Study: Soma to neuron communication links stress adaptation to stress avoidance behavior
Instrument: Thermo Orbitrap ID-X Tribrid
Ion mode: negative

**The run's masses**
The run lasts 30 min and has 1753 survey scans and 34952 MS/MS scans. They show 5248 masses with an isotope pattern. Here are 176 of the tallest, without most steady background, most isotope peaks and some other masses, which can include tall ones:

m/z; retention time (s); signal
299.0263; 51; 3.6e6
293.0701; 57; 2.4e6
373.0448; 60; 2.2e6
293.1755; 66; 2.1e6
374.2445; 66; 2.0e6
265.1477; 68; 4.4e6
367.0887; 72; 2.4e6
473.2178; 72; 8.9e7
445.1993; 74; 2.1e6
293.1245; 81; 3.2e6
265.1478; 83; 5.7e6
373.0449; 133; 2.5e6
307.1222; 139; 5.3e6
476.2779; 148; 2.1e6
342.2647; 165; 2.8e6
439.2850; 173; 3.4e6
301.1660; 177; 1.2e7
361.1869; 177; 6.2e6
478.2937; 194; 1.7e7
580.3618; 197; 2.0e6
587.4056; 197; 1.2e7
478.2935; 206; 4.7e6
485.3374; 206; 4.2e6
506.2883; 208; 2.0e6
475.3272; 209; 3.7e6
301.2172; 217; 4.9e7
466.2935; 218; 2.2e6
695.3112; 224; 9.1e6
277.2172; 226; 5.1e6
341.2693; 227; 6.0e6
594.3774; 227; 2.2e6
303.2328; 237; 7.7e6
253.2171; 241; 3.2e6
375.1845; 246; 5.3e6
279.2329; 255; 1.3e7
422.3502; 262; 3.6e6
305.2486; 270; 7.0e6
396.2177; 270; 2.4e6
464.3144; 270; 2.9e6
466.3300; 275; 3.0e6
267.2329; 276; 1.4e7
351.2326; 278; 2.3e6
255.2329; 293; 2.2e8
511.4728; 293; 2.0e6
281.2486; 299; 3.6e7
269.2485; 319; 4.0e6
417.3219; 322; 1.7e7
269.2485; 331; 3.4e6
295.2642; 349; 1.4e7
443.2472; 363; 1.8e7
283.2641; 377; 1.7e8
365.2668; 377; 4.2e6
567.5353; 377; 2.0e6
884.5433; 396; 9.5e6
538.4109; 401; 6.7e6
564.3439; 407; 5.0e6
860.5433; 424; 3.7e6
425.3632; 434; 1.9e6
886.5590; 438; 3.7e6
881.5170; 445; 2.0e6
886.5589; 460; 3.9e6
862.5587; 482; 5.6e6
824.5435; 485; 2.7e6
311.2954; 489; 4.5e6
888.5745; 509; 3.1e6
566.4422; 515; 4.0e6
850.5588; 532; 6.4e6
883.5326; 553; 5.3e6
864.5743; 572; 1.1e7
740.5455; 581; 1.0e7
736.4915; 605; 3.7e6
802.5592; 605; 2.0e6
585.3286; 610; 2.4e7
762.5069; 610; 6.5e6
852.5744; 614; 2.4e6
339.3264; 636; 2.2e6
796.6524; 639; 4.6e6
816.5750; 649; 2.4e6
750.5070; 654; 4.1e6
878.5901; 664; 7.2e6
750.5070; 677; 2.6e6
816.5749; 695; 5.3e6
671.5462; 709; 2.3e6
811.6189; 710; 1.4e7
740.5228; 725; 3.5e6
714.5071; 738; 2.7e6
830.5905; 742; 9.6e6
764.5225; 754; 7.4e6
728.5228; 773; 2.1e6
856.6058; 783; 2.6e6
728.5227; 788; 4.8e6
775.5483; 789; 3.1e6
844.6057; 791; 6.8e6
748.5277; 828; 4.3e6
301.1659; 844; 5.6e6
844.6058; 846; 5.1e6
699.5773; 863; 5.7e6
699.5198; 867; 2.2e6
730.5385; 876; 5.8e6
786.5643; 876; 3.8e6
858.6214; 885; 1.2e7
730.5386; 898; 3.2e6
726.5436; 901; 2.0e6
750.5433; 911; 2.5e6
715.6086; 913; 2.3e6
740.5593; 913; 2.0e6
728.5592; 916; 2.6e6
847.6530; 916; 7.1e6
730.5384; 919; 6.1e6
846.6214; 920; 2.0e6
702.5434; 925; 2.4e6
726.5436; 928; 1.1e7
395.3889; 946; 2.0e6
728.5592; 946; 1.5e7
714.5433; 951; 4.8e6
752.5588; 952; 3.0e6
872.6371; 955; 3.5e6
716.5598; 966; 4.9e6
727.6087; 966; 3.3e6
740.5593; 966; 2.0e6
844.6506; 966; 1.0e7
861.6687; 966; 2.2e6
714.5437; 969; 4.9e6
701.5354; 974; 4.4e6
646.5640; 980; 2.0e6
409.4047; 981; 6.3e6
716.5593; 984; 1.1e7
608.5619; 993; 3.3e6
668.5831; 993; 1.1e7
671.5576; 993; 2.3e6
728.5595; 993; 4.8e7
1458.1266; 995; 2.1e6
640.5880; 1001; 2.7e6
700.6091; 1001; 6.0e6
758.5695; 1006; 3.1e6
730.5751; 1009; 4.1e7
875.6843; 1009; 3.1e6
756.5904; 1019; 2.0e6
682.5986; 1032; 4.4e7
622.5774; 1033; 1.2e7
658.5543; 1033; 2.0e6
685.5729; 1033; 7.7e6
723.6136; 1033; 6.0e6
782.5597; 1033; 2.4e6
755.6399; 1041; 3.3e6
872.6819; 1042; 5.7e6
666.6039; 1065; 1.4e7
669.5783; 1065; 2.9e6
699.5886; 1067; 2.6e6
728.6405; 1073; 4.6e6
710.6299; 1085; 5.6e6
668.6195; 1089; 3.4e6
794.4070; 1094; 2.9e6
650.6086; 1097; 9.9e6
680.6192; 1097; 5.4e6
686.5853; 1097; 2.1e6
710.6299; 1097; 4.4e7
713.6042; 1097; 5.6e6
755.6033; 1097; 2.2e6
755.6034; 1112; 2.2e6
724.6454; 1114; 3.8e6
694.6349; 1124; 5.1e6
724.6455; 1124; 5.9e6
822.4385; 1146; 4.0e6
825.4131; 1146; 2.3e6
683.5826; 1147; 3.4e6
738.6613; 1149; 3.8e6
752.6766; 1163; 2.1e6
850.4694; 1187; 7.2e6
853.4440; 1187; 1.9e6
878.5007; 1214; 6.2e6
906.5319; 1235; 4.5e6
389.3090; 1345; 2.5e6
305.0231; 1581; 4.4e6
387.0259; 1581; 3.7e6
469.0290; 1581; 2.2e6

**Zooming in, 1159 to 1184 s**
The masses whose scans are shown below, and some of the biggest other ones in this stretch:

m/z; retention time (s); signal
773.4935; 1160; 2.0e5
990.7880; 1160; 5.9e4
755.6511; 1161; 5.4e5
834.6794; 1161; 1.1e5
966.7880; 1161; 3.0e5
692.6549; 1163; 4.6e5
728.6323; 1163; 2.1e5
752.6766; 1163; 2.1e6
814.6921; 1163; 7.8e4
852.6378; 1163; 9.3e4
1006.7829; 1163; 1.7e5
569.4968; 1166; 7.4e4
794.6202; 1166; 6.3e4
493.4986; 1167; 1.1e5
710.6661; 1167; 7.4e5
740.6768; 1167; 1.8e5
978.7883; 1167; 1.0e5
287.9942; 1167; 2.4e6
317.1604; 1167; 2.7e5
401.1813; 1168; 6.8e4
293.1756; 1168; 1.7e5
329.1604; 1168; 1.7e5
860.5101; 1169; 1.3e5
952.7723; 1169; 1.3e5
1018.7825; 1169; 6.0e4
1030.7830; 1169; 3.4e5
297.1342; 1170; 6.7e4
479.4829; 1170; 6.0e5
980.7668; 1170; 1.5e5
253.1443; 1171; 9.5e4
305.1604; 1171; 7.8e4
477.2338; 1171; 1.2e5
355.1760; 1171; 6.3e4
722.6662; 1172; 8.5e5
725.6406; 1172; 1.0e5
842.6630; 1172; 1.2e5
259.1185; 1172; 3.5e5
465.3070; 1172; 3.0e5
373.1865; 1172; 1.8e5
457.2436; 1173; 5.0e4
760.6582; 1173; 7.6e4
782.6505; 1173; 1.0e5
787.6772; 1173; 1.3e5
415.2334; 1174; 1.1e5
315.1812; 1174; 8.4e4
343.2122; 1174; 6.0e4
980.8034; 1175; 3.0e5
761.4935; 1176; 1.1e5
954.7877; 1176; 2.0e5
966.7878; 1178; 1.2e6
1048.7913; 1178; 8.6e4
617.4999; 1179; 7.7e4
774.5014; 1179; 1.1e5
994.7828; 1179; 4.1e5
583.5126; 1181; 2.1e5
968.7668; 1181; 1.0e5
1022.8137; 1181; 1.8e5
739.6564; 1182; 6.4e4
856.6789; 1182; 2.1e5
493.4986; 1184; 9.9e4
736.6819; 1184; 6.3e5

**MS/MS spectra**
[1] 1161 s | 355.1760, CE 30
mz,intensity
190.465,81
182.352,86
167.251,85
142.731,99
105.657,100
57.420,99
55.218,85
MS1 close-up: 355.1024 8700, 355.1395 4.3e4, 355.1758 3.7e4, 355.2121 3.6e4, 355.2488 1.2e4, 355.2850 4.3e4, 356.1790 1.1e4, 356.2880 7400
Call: Ion formula probably C18H27O7-. This scan alone may not settle the call. Much of the strong signal is not assigned to this ion. The spectrum may be mixed.

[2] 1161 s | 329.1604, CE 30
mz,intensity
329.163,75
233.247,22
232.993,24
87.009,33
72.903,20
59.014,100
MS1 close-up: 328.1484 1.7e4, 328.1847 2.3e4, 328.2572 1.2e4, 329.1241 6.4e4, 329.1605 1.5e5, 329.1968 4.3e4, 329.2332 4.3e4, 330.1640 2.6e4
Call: Candidate ion formulas, none certain: C16H25O7-, score 0.68. If C16H25O7-: fragments: 87.009 C3H3O3-, 59.014 C2H3O2-. The spectrum may be mixed.

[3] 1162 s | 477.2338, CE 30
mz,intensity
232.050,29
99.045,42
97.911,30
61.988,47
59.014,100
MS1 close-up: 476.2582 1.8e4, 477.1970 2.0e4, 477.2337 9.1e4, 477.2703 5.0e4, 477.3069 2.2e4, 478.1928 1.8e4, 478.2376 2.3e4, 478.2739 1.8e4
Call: Ion formula probably C22H37O11-. This scan alone may not settle the call. The spectrum may be mixed.
Peak assignments:
59.014 = C2H3O2-
99.045 = C5H7O2-

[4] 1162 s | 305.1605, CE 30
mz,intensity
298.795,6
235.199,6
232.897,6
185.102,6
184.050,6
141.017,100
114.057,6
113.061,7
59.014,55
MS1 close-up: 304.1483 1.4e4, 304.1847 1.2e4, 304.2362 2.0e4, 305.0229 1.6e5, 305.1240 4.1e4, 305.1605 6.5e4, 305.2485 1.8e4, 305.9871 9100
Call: Ion formula probably C14H25O7-. This scan alone may not settle the call. Much of the strong signal is not assigned to this ion. The spectrum may be mixed.

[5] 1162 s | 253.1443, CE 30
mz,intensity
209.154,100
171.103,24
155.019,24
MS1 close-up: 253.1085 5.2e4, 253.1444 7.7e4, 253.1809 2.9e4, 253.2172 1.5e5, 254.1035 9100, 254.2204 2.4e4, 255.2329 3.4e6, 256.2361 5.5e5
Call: Likely formula C14H22O4 ([M-H]-, ion C14H21O4-). The spectrum may be mixed.
Peak assignments:
171.103 = C9H15O3- loss of C5H6O
209.154 = C13H21O2- loss of CO2
Chance of each structure for C14H22O4 [M-H]-:
C=C1C(=O)OC(CCCCCCCC)C1C(=O)O 0.26
4-methyl-2-octyl-5-oxo-2H-furan-3-carboxylic acid, CCCCCCCCC1OC(=O)C(C)=C1C(=O)O 0.05
something else 0.69

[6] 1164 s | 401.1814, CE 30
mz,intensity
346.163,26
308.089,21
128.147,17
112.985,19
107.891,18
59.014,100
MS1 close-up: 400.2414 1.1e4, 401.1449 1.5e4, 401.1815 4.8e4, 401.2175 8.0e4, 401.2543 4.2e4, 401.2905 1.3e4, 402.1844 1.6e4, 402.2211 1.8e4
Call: Ion formula probably C19H29O9-. This scan alone may not settle the call. The spectrum may be mixed.
Peak assignments:
59.014 = C2H3O2-
346.163 = C16H26O8-•

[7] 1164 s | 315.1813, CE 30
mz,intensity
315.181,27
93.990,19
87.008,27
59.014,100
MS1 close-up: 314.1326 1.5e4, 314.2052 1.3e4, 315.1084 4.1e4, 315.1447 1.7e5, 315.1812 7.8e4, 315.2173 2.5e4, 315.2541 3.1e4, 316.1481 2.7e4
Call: Ion formula probably C16H27O6-. The spectrum may be mixed.
Peak assignments:
59.014 = C2H3O2-
87.008 = C3H3O3-
315.181 = precursor

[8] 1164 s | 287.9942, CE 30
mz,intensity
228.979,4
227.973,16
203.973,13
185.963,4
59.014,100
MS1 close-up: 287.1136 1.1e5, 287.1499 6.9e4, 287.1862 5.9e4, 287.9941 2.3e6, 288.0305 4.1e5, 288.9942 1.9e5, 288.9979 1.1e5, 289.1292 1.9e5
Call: Precursor loses C2H4O2 to 227.973. Candidate ion formulas, none certain: C8H8N3O5P2-, score 0.69; C6H11NO8PS-, score 0.18. If right, neutral C8H9N3O5P2, [M-H]-. If C8H8N3O5P2-: fragments: 227.973 C6H4N3O3P2-, 203.973 C4H4N3O3P2-, 59.014 C2H3O2-.

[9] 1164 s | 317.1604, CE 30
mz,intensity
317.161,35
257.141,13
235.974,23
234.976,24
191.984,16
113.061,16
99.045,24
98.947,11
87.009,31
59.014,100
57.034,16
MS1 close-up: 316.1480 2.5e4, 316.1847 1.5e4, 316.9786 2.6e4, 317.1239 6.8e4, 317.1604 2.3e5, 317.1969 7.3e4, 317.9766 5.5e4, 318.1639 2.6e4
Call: Ion formula probably C15H25O7-.
Peak assignments:
57.034 = C3H5O-
59.014 = C2H3O2-
87.009 = C3H3O3-
99.045 = C5H7O2-
113.061 = C6H9O2-
317.161 = precursor

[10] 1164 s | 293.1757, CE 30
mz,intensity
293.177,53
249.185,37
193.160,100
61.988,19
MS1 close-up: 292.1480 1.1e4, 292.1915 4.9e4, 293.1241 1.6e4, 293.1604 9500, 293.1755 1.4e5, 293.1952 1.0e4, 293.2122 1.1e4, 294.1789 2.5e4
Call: The ion is C17H25O4-. This scan alone may not settle the call.
Peak assignments:
193.160 = C13H21O- loss of C4H4O3
293.177 = precursor

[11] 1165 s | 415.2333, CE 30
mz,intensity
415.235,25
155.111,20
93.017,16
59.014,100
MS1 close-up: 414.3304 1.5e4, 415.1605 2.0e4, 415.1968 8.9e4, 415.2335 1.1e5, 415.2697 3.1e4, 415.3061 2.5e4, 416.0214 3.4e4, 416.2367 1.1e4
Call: Ion formula probably C21H35O8-. The spectrum may be mixed.
Peak assignments:
59.014 = C2H3O2-
415.235 = precursor

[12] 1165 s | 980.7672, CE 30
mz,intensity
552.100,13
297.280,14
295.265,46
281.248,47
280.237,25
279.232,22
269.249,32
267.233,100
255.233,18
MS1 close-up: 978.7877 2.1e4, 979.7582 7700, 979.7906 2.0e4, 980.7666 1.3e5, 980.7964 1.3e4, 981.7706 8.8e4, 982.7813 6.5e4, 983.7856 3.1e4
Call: Ion formula probably C57H107NO9P-.
Peak assignments:
255.233 = C16H31O2-
267.233 = C17H31O2-
269.249 = C17H33O2-
279.232 = C18H31O2-
281.248 = C18H33O2-
295.265 = C19H35O2-
297.280 = C19H37O2-
Chance of each structure for C57H108NO9P [M-H]-:
CCCCCCCCC=CCCCCCCCC(=O)NCCOP(=O)(O)OCC(COC(=O)CCCCCCCCCCCCCCC)OC(=O)CCCCC=CCCCCCCCCCCC 0.11
CCCCCCCCC=CCCCCCCCC(=O)NCCOP(=O)(O)OCC(COC(=O)CCCCCCCCCCCCCCC)OC(=O)CCCCCCCC=CCCCCCCCC 0.06
something else 0.83

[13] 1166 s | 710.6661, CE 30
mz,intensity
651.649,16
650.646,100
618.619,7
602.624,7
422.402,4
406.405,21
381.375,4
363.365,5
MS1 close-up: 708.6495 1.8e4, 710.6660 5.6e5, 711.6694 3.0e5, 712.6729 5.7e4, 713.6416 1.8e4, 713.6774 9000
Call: Lipid Cer 42:0;O2 (C42H85NO3, [M+CH3COO]-); chains and positions are not fixed.
Peak assignments:
406.405 = C27H52NO-
602.624 = C41H80NO- loss of C3H8O4
618.619 = C41H80NO2- loss of C3H8O3
650.646 = C42H84NO3- loss of C2H4O2

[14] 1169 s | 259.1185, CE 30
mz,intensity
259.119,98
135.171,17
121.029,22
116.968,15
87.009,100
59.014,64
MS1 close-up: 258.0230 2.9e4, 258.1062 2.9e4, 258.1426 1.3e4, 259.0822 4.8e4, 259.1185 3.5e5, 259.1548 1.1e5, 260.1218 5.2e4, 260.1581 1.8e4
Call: Likely formula C12H20O6 ([M-H]-, ion C12H19O6-).
Peak assignments:
59.014 = C2H3O2-
87.009 = C3H3O3- loss of C9H16O3
121.029 = C7H5O2-
259.119 = precursor

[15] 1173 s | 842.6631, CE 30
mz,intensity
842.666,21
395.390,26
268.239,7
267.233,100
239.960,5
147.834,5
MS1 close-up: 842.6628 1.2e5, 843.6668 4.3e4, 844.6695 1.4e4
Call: Likely formula C48H94NO8P ([M-H]-, ion C48H93NO8P-). Class: Glycerophospholipids.
Peak assignments:
267.233 = C17H31O2-
395.390 = C26H51O2-
842.666 = precursor

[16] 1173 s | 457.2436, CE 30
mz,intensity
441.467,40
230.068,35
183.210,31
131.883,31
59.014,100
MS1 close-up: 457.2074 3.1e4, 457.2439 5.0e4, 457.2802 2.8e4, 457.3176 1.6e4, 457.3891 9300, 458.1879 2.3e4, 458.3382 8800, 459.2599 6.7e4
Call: Ion formula probably C23H37O9-. This ion alone may not settle the call. Much of the strong signal is not assigned to this ion. The spectrum may be mixed.

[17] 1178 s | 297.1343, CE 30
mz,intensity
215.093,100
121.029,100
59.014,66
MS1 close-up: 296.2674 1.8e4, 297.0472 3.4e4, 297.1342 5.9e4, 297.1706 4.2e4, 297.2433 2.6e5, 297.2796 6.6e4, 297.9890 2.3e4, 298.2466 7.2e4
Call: The ion is C15H21O6-.
Peak assignments:
59.014 = C2H3O2-
121.029 = C7H5O2- loss of C8H16O4
215.093 = C10H15O5- loss of C5H6O

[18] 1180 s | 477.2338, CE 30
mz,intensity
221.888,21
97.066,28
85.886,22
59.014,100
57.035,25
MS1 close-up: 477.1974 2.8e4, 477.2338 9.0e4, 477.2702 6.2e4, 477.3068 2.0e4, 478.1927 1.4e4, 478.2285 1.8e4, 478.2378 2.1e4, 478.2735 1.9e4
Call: Ion formula probably C22H37O11-. The spectrum may be mixed.
Peak assignments:
57.035 = C3H5O-
59.014 = C2H3O2-
97.066 = C6H9O-

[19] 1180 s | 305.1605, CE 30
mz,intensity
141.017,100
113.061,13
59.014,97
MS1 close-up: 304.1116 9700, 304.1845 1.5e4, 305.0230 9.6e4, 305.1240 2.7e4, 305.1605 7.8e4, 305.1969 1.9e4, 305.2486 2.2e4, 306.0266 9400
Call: Ion formula probably C14H25O7-. This scan alone may not settle the call. The spectrum may be mixed.
Peak assignments:
59.014 = C2H3O2-
113.061 = C6H9O2- loss of C8H16O5

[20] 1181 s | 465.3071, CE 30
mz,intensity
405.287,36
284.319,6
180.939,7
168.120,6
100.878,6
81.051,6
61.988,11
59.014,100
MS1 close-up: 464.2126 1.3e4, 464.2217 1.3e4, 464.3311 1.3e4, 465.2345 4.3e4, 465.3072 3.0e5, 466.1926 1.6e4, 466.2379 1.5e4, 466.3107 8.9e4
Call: Precursor loses C2H4O2 to 405.287.

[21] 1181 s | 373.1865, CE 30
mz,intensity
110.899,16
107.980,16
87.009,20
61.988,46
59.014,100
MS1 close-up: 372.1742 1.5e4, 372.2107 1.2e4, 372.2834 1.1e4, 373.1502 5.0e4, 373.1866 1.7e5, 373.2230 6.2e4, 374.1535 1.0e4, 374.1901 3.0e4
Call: Ion formula probably C18H29O8-.
Peak assignments:
59.014 = C2H3O2-
87.009 = C3H3O3-

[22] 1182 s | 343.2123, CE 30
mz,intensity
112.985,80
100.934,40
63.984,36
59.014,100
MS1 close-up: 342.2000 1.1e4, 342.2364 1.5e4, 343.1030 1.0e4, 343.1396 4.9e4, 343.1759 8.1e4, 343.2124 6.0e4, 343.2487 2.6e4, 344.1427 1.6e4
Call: Ion formula probably C18H31O6-. Much of the strong signal is not assigned to this ion. The spectrum may be mixed.

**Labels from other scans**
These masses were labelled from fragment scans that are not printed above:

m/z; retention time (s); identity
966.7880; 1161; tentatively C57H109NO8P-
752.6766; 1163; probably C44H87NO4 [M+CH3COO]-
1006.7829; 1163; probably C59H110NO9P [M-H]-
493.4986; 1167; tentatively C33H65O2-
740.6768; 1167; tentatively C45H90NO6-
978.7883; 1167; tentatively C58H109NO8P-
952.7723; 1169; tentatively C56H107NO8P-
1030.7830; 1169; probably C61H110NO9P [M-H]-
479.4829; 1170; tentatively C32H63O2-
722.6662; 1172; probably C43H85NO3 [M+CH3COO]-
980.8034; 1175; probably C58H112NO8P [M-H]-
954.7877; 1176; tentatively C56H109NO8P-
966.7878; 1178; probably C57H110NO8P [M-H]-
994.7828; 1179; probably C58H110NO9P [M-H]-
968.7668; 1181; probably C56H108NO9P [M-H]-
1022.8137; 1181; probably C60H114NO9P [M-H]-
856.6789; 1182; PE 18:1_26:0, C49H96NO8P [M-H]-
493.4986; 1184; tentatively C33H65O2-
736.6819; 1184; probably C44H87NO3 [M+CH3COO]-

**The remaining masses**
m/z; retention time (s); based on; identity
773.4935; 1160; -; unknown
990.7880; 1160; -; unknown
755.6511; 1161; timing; probably [M+NO3]- of the molecule that gives 752.6766 (C44H87NO4)
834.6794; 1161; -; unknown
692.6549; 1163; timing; probably [M-H]- of the molecule that gives 752.6766 (C44H87NO4)
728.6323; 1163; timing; probably [M+Cl]- of the molecule that gives 752.6766 (C44H87NO4)
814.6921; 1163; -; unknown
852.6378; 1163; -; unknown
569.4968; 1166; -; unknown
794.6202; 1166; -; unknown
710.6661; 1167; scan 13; Cer 42:0;O2, C42H85NO3 [M+CH3COO]-
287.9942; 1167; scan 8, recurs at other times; unknown (perhaps background, or a peak's tail)
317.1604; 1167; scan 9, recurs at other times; tentatively C15H25O7- (perhaps background, or a peak's tail)
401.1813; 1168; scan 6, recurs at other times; tentatively C19H29O9- (the spectrum may be mixed) (perhaps background, or a peak's tail)
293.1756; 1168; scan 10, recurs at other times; probably C17H25O4- (perhaps background, or a peak's tail)
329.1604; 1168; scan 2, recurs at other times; unknown (perhaps background, or a peak's tail)
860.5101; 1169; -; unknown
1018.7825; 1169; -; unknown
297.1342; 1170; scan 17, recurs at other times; C15H21O6- (perhaps background, or a peak's tail)
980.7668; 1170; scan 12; tentatively C57H107NO9P-
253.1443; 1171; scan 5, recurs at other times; probably C14H22O4 [M-H]- (the spectrum may be mixed) (perhaps background, or a peak's tail)
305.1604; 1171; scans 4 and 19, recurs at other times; tentatively C14H25O7- (the spectrum may be mixed) (perhaps background, or a peak's tail)
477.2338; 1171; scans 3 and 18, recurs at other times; tentatively C22H37O11- (the spectrum may be mixed) (perhaps background, or a peak's tail)
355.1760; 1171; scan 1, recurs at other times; tentatively C18H27O7- (the spectrum may be mixed) (perhaps background, or a peak's tail)
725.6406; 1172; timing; probably [M+NO3]- of the molecule that gives 722.6662 (C43H85NO3)
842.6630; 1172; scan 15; probably C48H94NO8P [M-H]-
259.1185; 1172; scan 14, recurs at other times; probably C12H20O6 [M-H]- (perhaps background, or a peak's tail)
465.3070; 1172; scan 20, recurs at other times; unknown (perhaps background, or a peak's tail)
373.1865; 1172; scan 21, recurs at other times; tentatively C18H29O8- (perhaps background, or a peak's tail)
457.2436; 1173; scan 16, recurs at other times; tentatively C23H37O9- (the spectrum may be mixed) (perhaps background, or a peak's tail)
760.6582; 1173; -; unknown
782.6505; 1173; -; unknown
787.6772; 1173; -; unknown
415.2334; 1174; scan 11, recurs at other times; tentatively C21H35O8- (the spectrum may be mixed) (perhaps background, or a peak's tail)
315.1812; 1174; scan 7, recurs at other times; tentatively C16H27O6- (the spectrum may be mixed) (perhaps background, or a peak's tail)
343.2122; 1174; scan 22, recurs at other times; tentatively C18H31O6- (the spectrum may be mixed) (perhaps background, or a peak's tail)
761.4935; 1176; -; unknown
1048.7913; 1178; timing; probably [M-H+CH3COONa]- of the molecule that gives 966.7878 (C57H110NO8P)
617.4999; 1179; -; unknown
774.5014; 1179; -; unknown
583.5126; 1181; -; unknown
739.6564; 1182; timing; probably [M+NO3]- of the molecule that gives 736.6819 (C44H87NO3)

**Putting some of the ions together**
- At 1163 s, 4 masses probably come from one molecule, C44H87NO4: 752.6766 [M+CH3COO]-, 692.6549 [M-H]-, 728.6323 [M+Cl]- and 755.6511 [M+NO3]-.
- At 1172 s, 2 masses probably come from one molecule, C43H85NO3: 722.6662 [M+CH3COO]- and 725.6406 [M+NO3]-.
- At 1178 s, 2 masses probably come from one molecule, C57H110NO8P: 966.7878 [M-H]- and 1048.7913 [M-H+CH3COONa]-.
- At 1184 s, 2 masses probably come from one molecule, C44H87NO3: 736.6819 [M+CH3COO]- and 739.6564 [M+NO3]-.